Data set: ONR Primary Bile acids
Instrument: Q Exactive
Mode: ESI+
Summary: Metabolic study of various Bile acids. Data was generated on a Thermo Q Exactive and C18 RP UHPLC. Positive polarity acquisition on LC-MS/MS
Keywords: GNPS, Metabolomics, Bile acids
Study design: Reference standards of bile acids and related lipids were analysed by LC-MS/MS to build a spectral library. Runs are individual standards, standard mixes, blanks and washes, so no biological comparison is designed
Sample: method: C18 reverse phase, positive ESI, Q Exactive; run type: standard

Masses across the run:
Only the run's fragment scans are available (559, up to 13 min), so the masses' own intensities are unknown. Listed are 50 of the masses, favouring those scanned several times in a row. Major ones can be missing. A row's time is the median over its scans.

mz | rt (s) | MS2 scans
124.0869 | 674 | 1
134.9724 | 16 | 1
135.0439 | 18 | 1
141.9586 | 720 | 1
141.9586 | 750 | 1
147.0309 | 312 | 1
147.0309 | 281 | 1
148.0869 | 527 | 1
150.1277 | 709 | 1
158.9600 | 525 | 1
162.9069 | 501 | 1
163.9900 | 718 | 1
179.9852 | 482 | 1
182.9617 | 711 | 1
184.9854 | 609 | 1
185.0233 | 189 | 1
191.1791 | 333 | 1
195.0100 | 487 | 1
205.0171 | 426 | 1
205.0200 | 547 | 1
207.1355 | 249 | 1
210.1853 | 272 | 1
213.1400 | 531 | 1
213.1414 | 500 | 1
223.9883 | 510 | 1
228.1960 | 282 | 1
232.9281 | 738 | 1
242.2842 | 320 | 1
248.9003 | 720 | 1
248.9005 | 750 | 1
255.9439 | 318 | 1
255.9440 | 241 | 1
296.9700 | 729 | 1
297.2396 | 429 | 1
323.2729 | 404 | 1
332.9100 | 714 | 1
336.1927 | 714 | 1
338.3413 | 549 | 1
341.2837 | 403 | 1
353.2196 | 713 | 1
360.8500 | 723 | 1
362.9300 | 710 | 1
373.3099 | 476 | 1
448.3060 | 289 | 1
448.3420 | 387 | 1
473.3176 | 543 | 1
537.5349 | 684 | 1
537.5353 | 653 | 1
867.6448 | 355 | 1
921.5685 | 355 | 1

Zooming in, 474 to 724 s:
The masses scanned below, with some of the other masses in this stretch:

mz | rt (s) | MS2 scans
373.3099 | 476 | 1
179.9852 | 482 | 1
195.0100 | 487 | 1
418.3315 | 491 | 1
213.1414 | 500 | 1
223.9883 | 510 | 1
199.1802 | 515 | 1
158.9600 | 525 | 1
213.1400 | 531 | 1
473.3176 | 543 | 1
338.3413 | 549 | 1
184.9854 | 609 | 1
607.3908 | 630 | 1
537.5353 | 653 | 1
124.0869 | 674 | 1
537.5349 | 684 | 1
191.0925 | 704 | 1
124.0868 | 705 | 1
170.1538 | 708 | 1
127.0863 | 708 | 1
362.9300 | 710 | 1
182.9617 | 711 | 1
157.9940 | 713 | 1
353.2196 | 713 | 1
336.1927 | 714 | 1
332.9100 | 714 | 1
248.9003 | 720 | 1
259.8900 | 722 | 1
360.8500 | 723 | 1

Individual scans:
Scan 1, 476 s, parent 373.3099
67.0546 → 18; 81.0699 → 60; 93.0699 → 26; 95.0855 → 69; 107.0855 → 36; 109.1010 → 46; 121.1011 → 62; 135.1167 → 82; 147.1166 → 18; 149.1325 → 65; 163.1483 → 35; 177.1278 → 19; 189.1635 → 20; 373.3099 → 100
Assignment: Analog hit: Lithocholic acid | CC(CCC(=O)O)C1CCC2C3CCC4CC(O)CCC4(C)C3CCC12C | [M+H-H2O]+ | delta +14.0157 | +CH2. That gives C25H41O2+. Reads as one more CH2 (methylated form or homolog). The formula is firmer than the structure.
Peak assignments: 373.3099 = C25H41O2+ (precursor); 189.1635 = C14H21+; 177.1278 = C12H17O+; 163.1483 = C12H19+; 149.1325 = C11H17+; 147.1166 = C11H15+; 135.1167 = C10H15+; 121.1011 = C9H13+; 109.1010 = C8H13+; 107.0855 = C8H11+; 95.0855 = C7H11+; 93.0699 = C7H9+; 81.0699 = C6H9+; 67.0546 = C5H7+

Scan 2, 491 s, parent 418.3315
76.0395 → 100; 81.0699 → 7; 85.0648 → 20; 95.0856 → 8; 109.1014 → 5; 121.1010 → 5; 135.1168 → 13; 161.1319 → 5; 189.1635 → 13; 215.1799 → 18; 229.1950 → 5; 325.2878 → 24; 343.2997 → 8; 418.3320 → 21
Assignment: Ion formula C26H44NO3+; adduct and structure open. Class: Steroids and steroid derivatives.
Peak assignments: 418.3320 = C26H44NO3+ (precursor); 343.2997 = C24H39O+ loss of C2H5NO2; 325.2878 = C24H37+ loss of C2H7NO3; 229.1950 = C17H25+; 215.1799 = C16H23+; 189.1635 = C14H21+; 161.1319 = C12H17+; 135.1168 = C10H15+; 121.1010 = C9H13+; 109.1014 = C8H13+; 95.0856 = C7H11+; 85.0648 = C5H9O+; 81.0699 = C6H9+; 76.0395 = C2H6NO2+

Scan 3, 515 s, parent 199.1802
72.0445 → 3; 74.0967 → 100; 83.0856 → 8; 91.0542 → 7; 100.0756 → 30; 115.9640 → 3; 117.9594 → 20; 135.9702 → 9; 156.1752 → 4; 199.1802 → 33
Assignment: C11H23N2O+; most likely C11H22N2O as [M+H]+. No structure assigned. Class: Organic carbonic acids and derivatives.
Peak assignments: 199.1802 = C11H23N2O+ (precursor); 100.0756 = C5H10NO+ loss of C6H13N; 91.0542 = C7H7+; 83.0856 = C6H11+; 74.0967 = C4H12N+
Possible structures for C11H22N2O [M+H]+ (probability): 3-cyclohexyl-1,1-diethylurea, CCN(CC)C(=O)NC1CCCCC1 30%; other 70%

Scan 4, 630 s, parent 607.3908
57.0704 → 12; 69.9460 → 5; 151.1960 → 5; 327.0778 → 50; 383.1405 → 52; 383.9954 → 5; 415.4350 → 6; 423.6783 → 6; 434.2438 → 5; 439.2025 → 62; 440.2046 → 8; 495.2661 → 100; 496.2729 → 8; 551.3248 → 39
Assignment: C38H56O4P+; most likely C38H55O4P as [M+H]+. No structure assigned.
Peak assignments: 495.2661 = C30H40O4P+; 439.2025 = C26H32O4P+; 383.1405 = C22H24O4P+; 327.0778 = C18H16O4P+; 57.0704 = C4H9+
Possible structures for C38H55O4P [M+H]+ (probability): CC(C)(C)c1ccc(OP(=O)(Oc2ccc(C(C)(C)C)cc2C(C)(C)C)Oc2ccc(C(C)(C)C)cc2C(C)(C)C)cc1 (in silico) 15%; (2-tert-butylphenyl) bis(2,4-ditert-butylphenyl) phosphate, CC(C)(C)c1ccc(OP(=O)(Oc2ccccc2C(C)(C)C)Oc2ccc(C(C)(C)C)cc2C(C)(C)C)c(C(C)(C)C)c1 14%; other 71%

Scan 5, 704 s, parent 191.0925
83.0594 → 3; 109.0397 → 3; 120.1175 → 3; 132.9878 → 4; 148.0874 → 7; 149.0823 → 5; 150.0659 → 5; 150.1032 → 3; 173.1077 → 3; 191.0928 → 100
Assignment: Ion formula C9H11N4O+; adduct and structure open.
Peak assignments: 191.0928 = C9H11N4O+ (precursor); 150.0659 = C7H8N3O+ loss of C2H3N; 149.0823 = C7H9N4+ loss of C2H2O; 148.0874 = C8H10N3+ loss of HNCO; 109.0397 = C5H5N2O+ loss of C4H6N2

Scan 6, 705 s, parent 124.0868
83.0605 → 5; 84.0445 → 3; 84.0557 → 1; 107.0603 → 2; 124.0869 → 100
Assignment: Ion formula C6H10N3+; adduct and structure open. Class: Diazines.
Peak assignments: 124.0869 = C6H10N3+ (precursor); 107.0603 = C6H7N2+ loss of NH3; 84.0557 = C3H6N3+ loss of C3H4; 83.0605 = C4H7N2+ loss of C2H3N

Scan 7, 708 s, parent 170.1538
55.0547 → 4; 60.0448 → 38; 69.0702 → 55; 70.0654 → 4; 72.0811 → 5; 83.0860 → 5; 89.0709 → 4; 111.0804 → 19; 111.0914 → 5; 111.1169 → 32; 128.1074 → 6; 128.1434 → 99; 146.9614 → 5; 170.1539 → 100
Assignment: Ion formula C10H20NO+; adduct and structure open.
Peak assignments: 170.1539 = C10H20NO+ (precursor); 128.1434 = C8H18N+ loss of C2H2O; 128.1074 = C7H14NO+ loss of C3H6; 111.1169 = C8H15+ loss of C2H5NO; 111.0804 = C7H11O+ loss of C3H9N; 83.0860 = C6H11+ loss of C4H9NO; 72.0811 = C4H10N+ loss of C6H10O; 69.0702 = C5H9+; 60.0448 = C2H6NO+; 55.0547 = C4H7+

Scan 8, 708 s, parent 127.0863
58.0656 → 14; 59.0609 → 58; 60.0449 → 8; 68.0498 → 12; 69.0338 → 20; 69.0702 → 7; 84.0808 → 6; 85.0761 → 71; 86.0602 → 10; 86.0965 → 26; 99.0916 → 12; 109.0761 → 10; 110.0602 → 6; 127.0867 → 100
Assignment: C6H11N2O+; most likely C6H10N2O as [M+H]+. No structure assigned.
Peak assignments: 127.0867 = C6H11N2O+ (precursor); 110.0602 = C6H8NO+ loss of NH3; 109.0761 = C6H9N2+ loss of H2O; 99.0916 = C5H11N2+ loss of CO; 86.0602 = C4H8NO+ loss of C2H3N; 85.0761 = C4H9N2+ loss of C2H2O; 84.0808 = C5H10N+ loss of HNCO; 69.0702 = C5H9+ loss of CH2N2O; 69.0338 = C4H5O+ loss of C2H6N2; 68.0498 = C4H6N+ loss of C2H5NO; 60.0449 = C2H6NO+ loss of C4H5N; 59.0609 = C2H7N2+ loss of C4H4O; 58.0656 = C3H8N+ loss of C3H3NO
Possible structures for C6H10N2O [M+H]+ (probability): 2,4-dimethyl-4,5-dihydro-1H-pyrimidin-6-one, CC1=NC(C)CC(=O)N1 45%; 2-methyl-1,4,5,6-tetrahydro-1,3-diazepin-7-one, CC1=NCCCC(=O)N1 6%; other 49%

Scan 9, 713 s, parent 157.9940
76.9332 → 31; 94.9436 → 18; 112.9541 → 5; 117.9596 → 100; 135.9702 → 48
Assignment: Likely inorganic or metal-containing ion.

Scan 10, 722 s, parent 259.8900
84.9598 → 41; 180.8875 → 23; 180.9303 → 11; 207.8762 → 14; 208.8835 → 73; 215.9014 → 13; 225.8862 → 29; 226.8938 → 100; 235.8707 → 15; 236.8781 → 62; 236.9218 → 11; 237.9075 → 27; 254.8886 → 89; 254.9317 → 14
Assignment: Likely inorganic or metal-containing ion.

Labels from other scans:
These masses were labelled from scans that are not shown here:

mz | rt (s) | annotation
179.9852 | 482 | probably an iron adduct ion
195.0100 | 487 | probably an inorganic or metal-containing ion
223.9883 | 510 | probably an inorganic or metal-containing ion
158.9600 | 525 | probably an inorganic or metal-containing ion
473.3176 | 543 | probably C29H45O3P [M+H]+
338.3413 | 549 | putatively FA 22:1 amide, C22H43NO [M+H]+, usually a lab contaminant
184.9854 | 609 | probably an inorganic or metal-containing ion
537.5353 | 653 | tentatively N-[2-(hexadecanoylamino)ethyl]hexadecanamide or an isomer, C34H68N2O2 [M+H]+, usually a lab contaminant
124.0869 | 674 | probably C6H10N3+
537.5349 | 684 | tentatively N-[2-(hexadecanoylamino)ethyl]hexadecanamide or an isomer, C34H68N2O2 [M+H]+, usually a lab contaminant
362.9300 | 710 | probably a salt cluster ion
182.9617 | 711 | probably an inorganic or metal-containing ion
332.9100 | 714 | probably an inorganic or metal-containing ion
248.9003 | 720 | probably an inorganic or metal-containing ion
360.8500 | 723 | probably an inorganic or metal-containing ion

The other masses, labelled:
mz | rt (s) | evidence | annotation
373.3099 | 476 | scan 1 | C25H41O2+
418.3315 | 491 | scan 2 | C26H44NO3+
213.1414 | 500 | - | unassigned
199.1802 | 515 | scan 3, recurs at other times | probably C11H22N2O [M+H]+ (perhaps background, or a peak's tail)
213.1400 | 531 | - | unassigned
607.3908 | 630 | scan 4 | probably C38H55O4P [M+H]+
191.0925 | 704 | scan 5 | C9H11N4O+
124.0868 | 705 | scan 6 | C6H10N3+
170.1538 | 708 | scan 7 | C10H20NO+
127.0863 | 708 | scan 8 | probably C6H10N2O [M+H]+
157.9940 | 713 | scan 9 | probably an inorganic or metal-containing ion
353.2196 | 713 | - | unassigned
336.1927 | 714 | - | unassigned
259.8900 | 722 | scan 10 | probably an inorganic or metal-containing ion